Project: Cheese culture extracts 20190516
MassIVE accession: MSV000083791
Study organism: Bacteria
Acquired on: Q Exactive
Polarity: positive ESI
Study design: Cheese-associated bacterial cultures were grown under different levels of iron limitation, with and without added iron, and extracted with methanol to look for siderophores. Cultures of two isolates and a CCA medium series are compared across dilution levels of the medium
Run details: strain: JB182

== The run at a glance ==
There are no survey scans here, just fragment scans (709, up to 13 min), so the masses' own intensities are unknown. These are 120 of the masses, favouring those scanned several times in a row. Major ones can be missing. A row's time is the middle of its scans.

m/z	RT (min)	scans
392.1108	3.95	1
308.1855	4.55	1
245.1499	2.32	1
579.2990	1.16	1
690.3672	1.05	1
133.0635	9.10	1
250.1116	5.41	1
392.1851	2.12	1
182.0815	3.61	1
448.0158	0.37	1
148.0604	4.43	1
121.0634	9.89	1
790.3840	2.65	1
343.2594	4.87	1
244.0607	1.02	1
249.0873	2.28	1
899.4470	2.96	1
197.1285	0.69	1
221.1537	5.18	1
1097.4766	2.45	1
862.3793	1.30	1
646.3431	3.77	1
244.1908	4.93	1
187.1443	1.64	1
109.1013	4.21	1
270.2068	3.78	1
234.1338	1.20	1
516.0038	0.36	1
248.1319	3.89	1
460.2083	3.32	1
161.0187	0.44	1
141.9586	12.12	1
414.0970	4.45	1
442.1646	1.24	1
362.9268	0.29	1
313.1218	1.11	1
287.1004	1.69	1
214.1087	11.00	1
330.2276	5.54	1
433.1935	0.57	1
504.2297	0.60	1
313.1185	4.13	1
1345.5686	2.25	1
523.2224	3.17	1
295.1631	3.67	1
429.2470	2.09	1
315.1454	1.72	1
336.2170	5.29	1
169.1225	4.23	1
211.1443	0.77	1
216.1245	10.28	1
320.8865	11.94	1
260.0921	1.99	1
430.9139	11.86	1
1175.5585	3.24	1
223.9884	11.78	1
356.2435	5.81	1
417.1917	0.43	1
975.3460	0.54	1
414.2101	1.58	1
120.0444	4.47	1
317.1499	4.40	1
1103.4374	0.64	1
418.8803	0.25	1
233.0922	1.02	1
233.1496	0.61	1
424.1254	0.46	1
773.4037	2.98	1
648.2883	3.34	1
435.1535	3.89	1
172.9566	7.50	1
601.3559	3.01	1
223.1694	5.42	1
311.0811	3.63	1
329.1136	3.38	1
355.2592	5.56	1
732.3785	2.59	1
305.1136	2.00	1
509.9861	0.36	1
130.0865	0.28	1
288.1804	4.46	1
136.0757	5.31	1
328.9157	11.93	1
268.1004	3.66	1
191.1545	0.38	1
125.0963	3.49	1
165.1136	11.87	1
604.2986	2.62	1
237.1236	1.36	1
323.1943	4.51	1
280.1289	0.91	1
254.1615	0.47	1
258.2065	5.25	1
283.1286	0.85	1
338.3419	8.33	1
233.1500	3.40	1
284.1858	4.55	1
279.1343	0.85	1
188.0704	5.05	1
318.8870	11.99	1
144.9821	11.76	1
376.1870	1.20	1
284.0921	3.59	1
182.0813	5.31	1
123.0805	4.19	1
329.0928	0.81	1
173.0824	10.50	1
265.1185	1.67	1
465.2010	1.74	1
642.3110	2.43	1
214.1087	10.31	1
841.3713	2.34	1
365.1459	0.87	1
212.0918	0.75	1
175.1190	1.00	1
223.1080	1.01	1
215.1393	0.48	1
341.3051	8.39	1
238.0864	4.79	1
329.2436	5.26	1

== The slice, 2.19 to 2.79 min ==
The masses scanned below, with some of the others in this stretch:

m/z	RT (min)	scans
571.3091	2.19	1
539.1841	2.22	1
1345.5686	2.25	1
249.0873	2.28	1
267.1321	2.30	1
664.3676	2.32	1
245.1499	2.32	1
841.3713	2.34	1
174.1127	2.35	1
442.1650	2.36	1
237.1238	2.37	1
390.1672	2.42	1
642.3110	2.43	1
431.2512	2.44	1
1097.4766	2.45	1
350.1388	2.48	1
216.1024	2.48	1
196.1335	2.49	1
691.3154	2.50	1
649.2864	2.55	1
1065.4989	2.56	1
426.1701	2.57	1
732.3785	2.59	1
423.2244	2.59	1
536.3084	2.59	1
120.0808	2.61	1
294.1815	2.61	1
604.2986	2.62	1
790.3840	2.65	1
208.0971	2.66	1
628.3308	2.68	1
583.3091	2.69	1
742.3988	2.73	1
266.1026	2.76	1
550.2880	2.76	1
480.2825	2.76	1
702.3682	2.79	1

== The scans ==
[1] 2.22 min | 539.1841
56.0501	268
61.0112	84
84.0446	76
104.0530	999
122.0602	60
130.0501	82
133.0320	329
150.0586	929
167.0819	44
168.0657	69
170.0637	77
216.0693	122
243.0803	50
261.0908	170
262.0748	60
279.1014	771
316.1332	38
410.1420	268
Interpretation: Ion C20H35N4O9S2+, likely [M+H]+ of C20H34N4O9S2; structure open. Likely class: Carboxylic acids and derivatives.
Ranked candidates for C20H34N4O9S2 [M+H]+: CSCCC(NC(=O)CCC(NC(=O)C(CCSC)NC(=O)CCC(N)C(=O)O)C(=O)O)C(=O)O (in silico) 0.19 | none of these 0.81
Peaks: 56.0501: C3H6N+ | 61.0112: C2H5S+ | 84.0446: C4H6NO+ | 104.0530: C4H10NS+ | 122.0602: C7H8NO+ | 130.0501: C5H8NO3+ | 133.0320: C5H9O2S+ | 150.0586: C5H12NO2S+ | 167.0819: C8H11N2O2+ | 168.0657: C8H10NO3+ | 170.0637: C8H12NOS+ | 216.0693: C9H14NO3S+ | 262.0748: C10H16NO5S+ | 410.1420: C15H28N3O6S2+

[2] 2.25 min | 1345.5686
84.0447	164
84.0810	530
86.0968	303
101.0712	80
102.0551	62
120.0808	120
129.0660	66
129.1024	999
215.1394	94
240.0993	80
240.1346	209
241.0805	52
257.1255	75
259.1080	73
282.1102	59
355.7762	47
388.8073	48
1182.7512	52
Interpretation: Fragments with one fitting formula: 129.1024 C6H13N2O+, 129.0660 C5H9N2O2+, 120.0808 C8H10N+, 102.0551 C4H8NO2+, 101.0712 C4H9N2O+, 86.0968 C5H12N+, 84.0810 C5H10N+, 84.0447 C4H6NO+. Often a marker: 86.0968 (leucine or isoleucine immonium), 84.0810 (lysine or pipecolate immonium), 84.0447 (glutamate or glutamine fragment); isomers are possible.

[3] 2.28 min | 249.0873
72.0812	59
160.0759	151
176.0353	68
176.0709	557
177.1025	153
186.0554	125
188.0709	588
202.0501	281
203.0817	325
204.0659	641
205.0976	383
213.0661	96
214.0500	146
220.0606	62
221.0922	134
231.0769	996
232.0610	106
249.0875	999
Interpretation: Ion C12H13N2O4+, likely [M+H]+ of C12H12N2O4; structure open.
Peaks: 160.0759: C10H10NO+ | 176.0353: C9H6NO3+ | 176.0709: C10H10NO2+ | 177.1025: C10H13N2O+ | 186.0554: C11H8NO2+ | 188.0709: C11H10NO2+ | 202.0501: C11H8NO3+ | 203.0817: C11H11N2O2+ | 204.0659: C11H10NO3+ | 205.0976: C11H13N2O2+ | 213.0661: C12H9N2O2+ | 214.0500: C12H8NO3+ | 220.0606: C11H10NO4+ | 221.0922: C11H13N2O3+ | 231.0769: C12H11N2O3+ | 232.0610: C12H10NO4+ | 249.0875: C12H13N2O4+ (precursor)

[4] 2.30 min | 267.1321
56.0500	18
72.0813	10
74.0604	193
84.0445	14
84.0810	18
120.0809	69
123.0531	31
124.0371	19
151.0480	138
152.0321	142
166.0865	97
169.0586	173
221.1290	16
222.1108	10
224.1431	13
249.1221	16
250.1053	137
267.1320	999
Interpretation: [M+Na]+ of C11H20N2O4; probably hexanoylglutamine, CCCCCC(=O)NC(CCC(N)=O)C(=O)O or a near isomer.
Ranked candidates for C11H20N2O4 [M+Na]+: hexanoylglutamine, CCCCCC(=O)NC(CCC(N)=O)C(=O)O 0.27 | isocaproylglutamine, CC(C)CCC(=O)NC(CCC(N)=O)C(=O)O 0.06 | none of these 0.67
Peaks: 56.0500: C3H6N+ | 72.0813: C4H10N+ | 74.0604: C3H8NO+ | 84.0445: C4H6NO+ | 84.0810: C5H10N+ | 120.0809: C8H10N+ | 123.0531: C4H8N2NaO+ | 124.0371: C4H7NNaO2+ | 151.0480: C5H8N2NaO2+ | 152.0321: C5H7NNaO3+ | 166.0865: C9H12NO2+ | 169.0586: C5H10N2NaO3+ | 222.1108: C10H17NNaO3+ | 249.1221: C11H18N2NaO3+ | 250.1053: C11H17NNaO4+ | 267.1320: C11H20N2NaO4+ (precursor)

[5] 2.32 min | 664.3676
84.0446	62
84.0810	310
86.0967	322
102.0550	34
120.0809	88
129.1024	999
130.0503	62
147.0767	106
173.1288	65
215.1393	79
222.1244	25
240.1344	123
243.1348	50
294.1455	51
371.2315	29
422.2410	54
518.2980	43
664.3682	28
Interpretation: [M+H]+ of C31H49N7O9; a weak lead is CCC(C)C(N)C(=O)NC(CCC(=O)O)C(=O)NC(CCCCN)C(=O)NC(Cc1ccccc1)C(=O)NC(CCC(N)=O)C(=O)O or something close to it.
Ranked candidates for C31H49N7O9 [M+H]+: CCC(C)C(N)C(=O)NC(CCC(=O)O)C(=O)NC(CCCCN)C(=O)NC(Cc1ccccc1)C(=O)NC(CCC(N)=O)C(=O)O 0.38 | none of these 0.62
Peaks: 84.0446: C4H6NO+ | 84.0810: C5H10N+ | 86.0967: C5H12N+ | 120.0809: C8H10N+ | 129.1024: C6H13N2O+ | 130.0503: C5H8NO3+ | 147.0767: C5H11N2O3+ | 173.1288: C8H17N2O2+ | 215.1393: C10H19N2O3+ | 240.1344: C11H18N3O3+ | 422.2410: C20H32N5O5+ | 518.2980: C26H40N5O6+ | 664.3682: C31H50N7O9+ (precursor)

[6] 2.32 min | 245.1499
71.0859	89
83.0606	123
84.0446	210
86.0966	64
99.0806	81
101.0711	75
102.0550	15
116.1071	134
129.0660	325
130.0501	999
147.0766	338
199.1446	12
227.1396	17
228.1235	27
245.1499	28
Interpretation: Elutes with scan 4, and together they fit one molecule, C11H20N2O4, as [M+Na]+ there and [M+H]+ here. From this scan alone: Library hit: CCCCCC(=O)NC(CCC(N)=O)C(=O)O; C11H20N2O4; [M+H]+.
Peaks: 71.0859: C5H11+ from *CCCCC | 83.0606: C4H7N2+ | 84.0446: C4H6NO+ | 99.0806: C6H11O+ from *C(=O)CCCCC | 101.0711: C4H9N2O+ | 102.0550: C4H8NO2+ | 116.1071: C6H14NO+ from *NC(=O)CCCCC | 129.0660: C5H9N2O2+ | 130.0501: C5H8NO3+ from *C(CCC(N)=O)C(=O)O | 147.0766: C5H11N2O3+ from *NC(CCC(N)=O)C(=O)O | 199.1446: C10H19N2O2+ | 227.1396: C11H19N2O3+ | 228.1235: C11H18NO4+ | 245.1499: C11H21N2O4+ (precursor)

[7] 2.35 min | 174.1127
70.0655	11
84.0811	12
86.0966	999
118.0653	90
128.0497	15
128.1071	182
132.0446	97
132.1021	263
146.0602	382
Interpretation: [M+H]+ of C8H15NO3; a weak lead is N-acetyl-l-leucine, CC(=O)NC(CC(C)C)C(=O)O or something close to it. Likely class: Carboxylic acids and derivatives.
Peaks: 86.0966: C5H12N+ | 128.1071: C7H14NO+ | 132.1021: C6H14NO2+

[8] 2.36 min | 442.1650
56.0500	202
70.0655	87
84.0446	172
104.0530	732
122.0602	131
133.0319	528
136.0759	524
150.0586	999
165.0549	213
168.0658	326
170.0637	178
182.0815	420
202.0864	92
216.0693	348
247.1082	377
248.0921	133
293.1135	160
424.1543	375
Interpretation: Ion C19H28N3O7S+, likely [M+H]+ of C19H27N3O7S; structure open. Likely class: Carboxylic acids and derivatives.
Ranked candidates for C19H27N3O7S [M+H]+: CSCCC(NC(=O)CCC(N)C(=O)NC(Cc1ccc(O)cc1)C(=O)O)C(=O)O (in silico) 0.20 | none of these 0.80
Peaks: 56.0500: C3H6N+ | 70.0655: C4H8N+ | 84.0446: C4H6NO+ | 104.0530: C4H10NS+ | 122.0602: C7H8NO+ | 133.0319: C5H9O2S+ | 136.0759: C8H10NO+ | 150.0586: C5H12NO2S+ | 165.0549: C9H9O3+ | 168.0658: C8H10NO3+ | 170.0637: C8H12NOS+ | 182.0815: C9H12NO3+ | 202.0864: C12H12NO2+ | 216.0693: C9H14NO3S+ | 247.1082: C13H15N2O3+ | 248.0921: C13H14NO4+ | 293.1135: C14H17N2O5+ | 424.1543: C19H26N3O6S+

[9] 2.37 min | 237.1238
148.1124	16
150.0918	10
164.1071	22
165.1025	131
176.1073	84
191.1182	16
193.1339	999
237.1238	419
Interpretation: Ion C12H17N2O3+, likely [M+H]+ of C12H16N2O3; structure open.
Peaks: 165.1025: C9H13N2O+ | 176.1073: C11H14NO+ | 193.1339: C11H17N2O+ | 237.1238: C12H17N2O3+ (precursor)

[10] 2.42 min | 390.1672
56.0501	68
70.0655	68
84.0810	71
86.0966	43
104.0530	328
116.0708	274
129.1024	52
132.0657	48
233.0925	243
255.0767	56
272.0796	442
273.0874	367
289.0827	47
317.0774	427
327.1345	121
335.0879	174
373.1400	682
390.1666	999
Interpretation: Composition C19H24N3O6+; not identified further.
Peaks: 56.0501: C3H6N+ | 70.0655: C4H8N+ | 84.0810: C5H10N+ | 86.0966: C5H12N+ | 116.0708: C5H10NO2+ | 129.1024: C6H13N2O+ | 132.0657: C5H10NO3+ | 233.0925: C12H13N2O3+ | 255.0767: C14H11N2O3+ | 272.0796: C14H12N2O4+• | 273.0874: C14H13N2O4+ | 289.0827: C14H13N2O5+ | 317.0774: C15H13N2O6+ | 327.1345: C18H19N2O4+ | 373.1400: C19H21N2O6+ | 390.1666: C19H24N3O6+ (precursor)

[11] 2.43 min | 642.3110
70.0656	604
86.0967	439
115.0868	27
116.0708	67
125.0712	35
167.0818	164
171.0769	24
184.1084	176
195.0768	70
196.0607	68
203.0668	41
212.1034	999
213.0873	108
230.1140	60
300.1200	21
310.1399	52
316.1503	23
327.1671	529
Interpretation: Composition C27H44N7O11+; not identified further. Likely class: Polypeptides.
Peaks: 70.0656: C4H8N+ | 86.0967: C5H12N+ | 116.0708: C5H10NO2+ | 167.0818: C8H11N2O2+ | 184.1084: C8H14N3O2+ | 195.0768: C9H11N2O3+ | 196.0607: C9H10NO4+ | 203.0668: C7H11N2O5+ | 212.1034: C9H14N3O3+ | 213.0873: C9H13N2O4+ | 230.1140: C9H16N3O4+ | 310.1399: C14H20N3O5+ | 327.1671: C14H23N4O5+

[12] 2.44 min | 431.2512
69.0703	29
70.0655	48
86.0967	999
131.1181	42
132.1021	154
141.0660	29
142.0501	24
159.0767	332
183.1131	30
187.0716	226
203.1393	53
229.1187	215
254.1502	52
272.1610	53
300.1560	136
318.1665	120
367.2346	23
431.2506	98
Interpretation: Ion C19H35N4O7+, likely [M+H]+ of C19H34N4O7; structure open.
Peaks: 70.0655: C4H8N+ | 86.0967: C5H12N+ | 131.1181: C6H15N2O+ | 132.1021: C6H14NO2+ | 159.0767: C6H11N2O3+ | 187.0716: C7H11N2O4+ | 203.1393: C9H19N2O3+ | 229.1187: C10H17N2O4+ | 254.1502: C12H20N3O3+ | 272.1610: C12H22N3O4+ | 300.1560: C13H22N3O5+ | 318.1665: C13H24N3O6+ | 431.2506: C19H35N4O7+ (precursor)

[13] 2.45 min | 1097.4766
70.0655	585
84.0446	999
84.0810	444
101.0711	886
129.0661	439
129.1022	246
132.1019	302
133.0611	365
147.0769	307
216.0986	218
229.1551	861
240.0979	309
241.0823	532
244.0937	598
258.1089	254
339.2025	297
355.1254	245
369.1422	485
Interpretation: Fragments with one fitting formula: 147.0769 C5H11N2O3+, 132.1019 C6H14NO2+, 129.1022 C6H13N2O+, 129.0661 C5H9N2O2+, 101.0711 C4H9N2O+, 84.0810 C5H10N+, 84.0446 C4H6NO+, 70.0655 C4H8N+. Often a marker: 84.0810 (lysine or pipecolate immonium), 84.0446 (glutamate or glutamine fragment), 70.0655 (proline immonium); isomers are possible.

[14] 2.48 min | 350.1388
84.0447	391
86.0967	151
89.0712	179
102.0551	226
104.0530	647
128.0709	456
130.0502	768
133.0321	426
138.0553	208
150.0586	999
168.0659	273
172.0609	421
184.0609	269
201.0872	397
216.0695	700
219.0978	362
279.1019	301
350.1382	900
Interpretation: Ion C13H24N3O6S+, likely [M+H]+ of C13H23N3O6S; structure open. Likely class: Carboxylic acids and derivatives.
Ranked candidates for C13H23N3O6S [M+H]+: CSCCC(NC(=O)CCC(NC(=O)C(C)N)C(=O)O)C(=O)O (in silico) 0.22 | none of these 0.78
Peaks: 84.0447: C4H6NO+ | 86.0967: C5H12N+ | 89.0712: C3H9N2O+ | 102.0551: C4H8NO2+ | 104.0530: C4H10NS+ | 128.0709: C6H10NO2+ | 130.0502: C5H8NO3+ | 133.0321: C5H9O2S+ | 138.0553: C7H8NO2+ | 150.0586: C5H12NO2S+ | 168.0659: C8H10NO3+ | 172.0609: C7H10NO4+ | 184.0609: C8H10NO4+ | 201.0872: C8H13N2O4+ | 216.0695: C9H14NO3S+ | 219.0978: C8H15N2O5+ | 279.1019: C10H19N2O5S+ | 350.1382: C13H24N3O6S+ (precursor)

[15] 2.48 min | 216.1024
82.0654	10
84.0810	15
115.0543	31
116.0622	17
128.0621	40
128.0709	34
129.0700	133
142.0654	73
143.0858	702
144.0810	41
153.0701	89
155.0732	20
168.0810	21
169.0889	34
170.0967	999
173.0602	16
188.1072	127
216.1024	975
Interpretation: Ion C13H14NO2+, likely [M+H]+ of C13H13NO2; structure open.
Peaks: 129.0700: C10H9+ | 142.0654: C10H8N+ | 143.0858: C11H11+ | 144.0810: C10H10N+ | 153.0701: C12H9+ | 170.0967: C12H12N+ | 188.1072: C12H14NO+ | 216.1024: C13H14NO2+ (precursor)

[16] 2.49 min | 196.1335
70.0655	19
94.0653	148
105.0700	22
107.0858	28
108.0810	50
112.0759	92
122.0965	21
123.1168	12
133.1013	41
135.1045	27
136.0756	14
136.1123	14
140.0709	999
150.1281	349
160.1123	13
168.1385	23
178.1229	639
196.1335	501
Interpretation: Composition C11H18NO2+; not identified further.
Peaks: 94.0653: C6H8N+ | 108.0810: C7H10N+ | 112.0759: C6H10NO+ | 133.1013: C10H13+ | 140.0709: C7H10NO2+ | 150.1281: C10H16N+ | 178.1229: C11H16NO+ | 196.1335: C11H18NO2+ (precursor)

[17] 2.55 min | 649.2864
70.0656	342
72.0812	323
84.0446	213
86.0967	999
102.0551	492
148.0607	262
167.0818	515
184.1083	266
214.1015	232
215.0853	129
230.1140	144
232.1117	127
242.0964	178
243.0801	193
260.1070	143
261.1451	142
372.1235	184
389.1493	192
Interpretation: Ion C26H45N6O11S+, likely [M+H]+ of C26H44N6O11S; structure open.
Ranked candidates for C26H44N6O11S [M+H]+: CSCCC(NC(=O)C(N)CCC(N)=O)C(=O)NC(CCC(=O)O)C(=O)NC(CC(C)C)C(=O)NC(CCC(=O)O)C(=O)O (in silico) 0.16 | none of these 0.84
Peaks: 70.0656: C4H8N+ | 72.0812: C4H10N+ | 84.0446: C4H6NO+ | 86.0967: C5H12N+ | 102.0551: C4H8NO2+ | 148.0607: C5H10NO4+ | 167.0818: C8H11N2O2+ | 184.1083: C8H14N3O2+ | 214.1015: C9H16N3OS+ | 230.1140: C9H16N3O4+ | 261.1451: C11H21N2O5+ | 372.1235: C15H22N3O6S+

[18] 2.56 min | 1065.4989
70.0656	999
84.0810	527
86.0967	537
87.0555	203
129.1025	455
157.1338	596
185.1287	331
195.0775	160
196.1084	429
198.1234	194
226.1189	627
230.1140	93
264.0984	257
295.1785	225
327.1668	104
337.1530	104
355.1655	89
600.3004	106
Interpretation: Ion formula probably C47H70N12NaO15+. This ion alone may not settle the call.
Peaks: 70.0656: C4H8N+ | 84.0810: C5H10N+ | 86.0967: C5H12N+ | 87.0555: C3H7N2O+ | 129.1025: C6H13N2O+ | 157.1338: C8H17N2O+ | 185.1287: C9H17N2O2+ | 196.1084: C9H14N3O2+ | 198.1234: C9H16N3O2+ | 226.1189: C10H16N3O3+ | 230.1140: C9H16N3O4+ | 264.0984: C12H14N3O4+ | 295.1785: C17H24N2NaO+ | 327.1668: C14H23N4O5+

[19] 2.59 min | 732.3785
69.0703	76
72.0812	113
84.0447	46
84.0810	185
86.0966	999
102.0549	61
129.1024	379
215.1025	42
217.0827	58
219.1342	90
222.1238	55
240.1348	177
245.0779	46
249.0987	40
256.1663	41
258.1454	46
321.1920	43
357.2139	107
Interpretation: Fragments with one fitting formula: 129.1024 C6H13N2O+, 102.0549 C4H8NO2+, 86.0966 C5H12N+, 84.0810 C5H10N+, 72.0812 C4H10N+, 69.0703 C5H9+. Often a marker: 86.0966 (leucine or isoleucine immonium), 84.0810 (lysine or pipecolate immonium); isomers are possible.

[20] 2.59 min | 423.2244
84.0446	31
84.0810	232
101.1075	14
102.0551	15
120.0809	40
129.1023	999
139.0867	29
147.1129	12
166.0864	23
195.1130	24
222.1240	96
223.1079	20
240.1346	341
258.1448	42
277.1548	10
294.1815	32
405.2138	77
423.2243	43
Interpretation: [M+H]+ of C20H30N4O6; probably Glu-Lys-Phe, NCCCCC(NC(=O)C(N)CCC(=O)O)C(=O)NC(Cc1ccccc1)C(=O)O or a near isomer.
Peaks: 84.0810: C5H10N+ | 129.1023: C6H13N2O+ | 222.1240: C11H16N3O2+ | 240.1346: C11H18N3O3+ | 258.1448: C11H20N3O4+ | 405.2138: C20H29N4O5+ | 423.2243: C20H31N4O6+ (precursor)

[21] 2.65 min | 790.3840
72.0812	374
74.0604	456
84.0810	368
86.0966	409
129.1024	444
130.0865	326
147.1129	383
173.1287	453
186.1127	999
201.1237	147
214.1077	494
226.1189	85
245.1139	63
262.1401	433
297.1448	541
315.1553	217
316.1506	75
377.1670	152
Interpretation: Fragments with one fitting formula: 173.1287 C8H17N2O2+, 147.1129 C6H15N2O2+, 130.0865 C6H12NO2+, 129.1024 C6H13N2O+, 86.0966 C5H12N+, 84.0810 C5H10N+, 74.0604 C3H8NO+, 72.0812 C4H10N+. Often a marker: 86.0966 (leucine or isoleucine immonium), 84.0810 (lysine or pipecolate immonium); isomers are possible.

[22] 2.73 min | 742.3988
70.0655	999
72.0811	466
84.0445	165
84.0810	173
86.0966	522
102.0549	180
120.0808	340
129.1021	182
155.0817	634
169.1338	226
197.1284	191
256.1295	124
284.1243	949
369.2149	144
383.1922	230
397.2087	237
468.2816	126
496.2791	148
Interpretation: [M+H]+ of C33H55N7O12; a weak lead is CCC(C)C(NC(=O)C(CCC(=O)O)NC(=O)CNC(=O)C1CCCN1C(=O)C(N)C(C)C)C(=O)NC(C(=O)NC(CCC(=O)O)C(=O)O)C(C)C or something close to it.
Ranked candidates for C33H55N7O12 [M+H]+: CCC(C)C(NC(=O)C(CCC(=O)O)NC(=O)CNC(=O)C1CCCN1C(=O)C(N)C(C)C)C(=O)NC(C(=O)NC(CCC(=O)O)C(=O)O)C(C)C 0.43 | CC(C)CC(NC(=O)C(CCC(=O)O)NC(=O)CNC(=O)C1CCCN1C(=O)C(N)C(C)C)C(=O)NC(C(=O)NC(CCC(=O)O)C(=O)O)C(C)C (in silico) 0.03 | none of these 0.54
Peaks: 70.0655: C4H8N+ | 72.0811: C4H10N+ | 84.0445: C4H6NO+ | 84.0810: C5H10N+ | 86.0966: C5H12N+ | 102.0549: C4H8NO2+ | 120.0808: C8H10N+ | 129.1021: C6H13N2O+ | 155.0817: C7H11N2O2+ | 169.1338: C9H17N2O+ | 197.1284: C10H17N2O2+ | 256.1295: C11H18N3O4+ | 284.1243: C12H18N3O5+ | 397.2087: C18H29N4O6+ | 496.2791: C25H40N2O8+•

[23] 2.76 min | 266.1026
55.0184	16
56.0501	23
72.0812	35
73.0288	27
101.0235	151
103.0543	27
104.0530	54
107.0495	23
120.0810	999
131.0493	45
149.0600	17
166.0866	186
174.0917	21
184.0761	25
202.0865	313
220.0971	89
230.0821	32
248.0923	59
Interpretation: [M+H]+ of C13H15NO5, probably N-succinyl-phenylalanine, O=C(O)CCC(=O)NC(Cc1ccccc1)C(=O)O. Likely class: Carboxylic acids and derivatives.
Ranked candidates for C13H15NO5 [M+H]+: N-succinyl-phenylalanine, O=C(O)CCC(=O)NC(Cc1ccccc1)C(=O)O 0.74 | none of these 0.26
Peaks: 101.0235: C4H5O3+ from *C(=O)CCC(=O)O | 120.0810: C8H10N+ phenylalanine immonium | 131.0493: C9H7O+ | 166.0866: C9H12NO2+ from *NC(Cc1ccccc1)C(=O)O | 202.0865: C12H12NO2+ | 220.0971: C12H14NO3+ | 248.0923: C13H14NO4+

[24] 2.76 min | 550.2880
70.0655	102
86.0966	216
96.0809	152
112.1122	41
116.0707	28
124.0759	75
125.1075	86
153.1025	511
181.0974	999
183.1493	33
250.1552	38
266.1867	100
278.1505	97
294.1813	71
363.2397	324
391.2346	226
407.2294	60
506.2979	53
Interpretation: Fragments with one fitting formula: 153.1025 C8H13N2O+, 125.1075 C7H13N2+, 124.0759 C7H10NO+, 96.0809 C6H10N+, 86.0966 C5H12N+, 70.0655 C4H8N+. Often a marker: 86.0966 (leucine or isoleucine immonium); isomers are possible. Tentative formulas, best first: C26H40N5O8+, score 0.15.

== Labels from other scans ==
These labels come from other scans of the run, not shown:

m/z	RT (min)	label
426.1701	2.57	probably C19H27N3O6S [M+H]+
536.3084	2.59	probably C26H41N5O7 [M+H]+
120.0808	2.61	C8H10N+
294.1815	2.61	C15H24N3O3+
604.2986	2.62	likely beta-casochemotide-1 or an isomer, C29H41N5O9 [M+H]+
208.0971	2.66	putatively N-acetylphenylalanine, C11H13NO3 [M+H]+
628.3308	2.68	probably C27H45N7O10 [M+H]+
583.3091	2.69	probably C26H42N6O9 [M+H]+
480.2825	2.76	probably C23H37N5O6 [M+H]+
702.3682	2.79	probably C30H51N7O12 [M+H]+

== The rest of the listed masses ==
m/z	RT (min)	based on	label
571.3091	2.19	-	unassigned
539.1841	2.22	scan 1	probably C20H34N4O9S2 [M+H]+
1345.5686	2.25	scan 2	unassigned
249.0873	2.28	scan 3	probably C12H12N2O4 [M+H]+
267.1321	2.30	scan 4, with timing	likely hexanoylglutamine or an isomer, C11H20N2O4 [M+Na]+, though it may just be [M+Na]+ of the molecule that gives 245.1499 (putatively CCCCCC(=O)NC(CCC(N)=O)C(=O)O)
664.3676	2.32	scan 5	tentatively CCC(C)C(N)C(=O)NC(CCC(=O)O)C(=O)NC(CCCCN)C(=O)NC(Cc1ccccc1)C(=O)NC(CCC(N)=O)C(=O)O or an isomer, C31H49N7O9 [M+H]+
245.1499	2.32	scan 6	putatively CCCCCC(=O)NC(CCC(N)=O)C(=O)O, C11H20N2O4 [M+H]+
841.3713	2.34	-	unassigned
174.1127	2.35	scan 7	tentatively N-acetyl-l-leucine or an isomer, C8H15NO3 [M+H]+
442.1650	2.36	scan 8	probably C19H27N3O7S [M+H]+
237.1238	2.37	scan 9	probably C12H16N2O3 [M+H]+
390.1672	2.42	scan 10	C19H24N3O6+
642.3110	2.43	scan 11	C27H44N7O11+
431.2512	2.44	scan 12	probably C19H34N4O7 [M+H]+
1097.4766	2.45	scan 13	unassigned
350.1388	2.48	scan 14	probably C13H23N3O6S [M+H]+
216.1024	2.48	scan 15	probably C13H13NO2 [M+H]+
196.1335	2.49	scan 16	C11H18NO2+
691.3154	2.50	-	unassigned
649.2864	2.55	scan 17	probably C26H44N6O11S [M+H]+
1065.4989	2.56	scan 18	tentatively C47H70N12NaO15+
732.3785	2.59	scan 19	unassigned
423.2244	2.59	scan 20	likely Glu-Lys-Phe or an isomer, C20H30N4O6 [M+H]+
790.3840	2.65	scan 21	unassigned
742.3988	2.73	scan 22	tentatively CCC(C)C(NC(=O)C(CCC(=O)O)NC(=O)CNC(=O)C1CCCN1C(=O)C(N)C(C)C)C(=O)NC(C(=O)NC(CCC(=O)O)C(=O)O)C(C)C or an isomer, C33H55N7O12 [M+H]+
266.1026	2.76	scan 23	likely N-succinyl-phenylalanine, C13H15NO5 [M+H]+
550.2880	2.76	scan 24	unassigned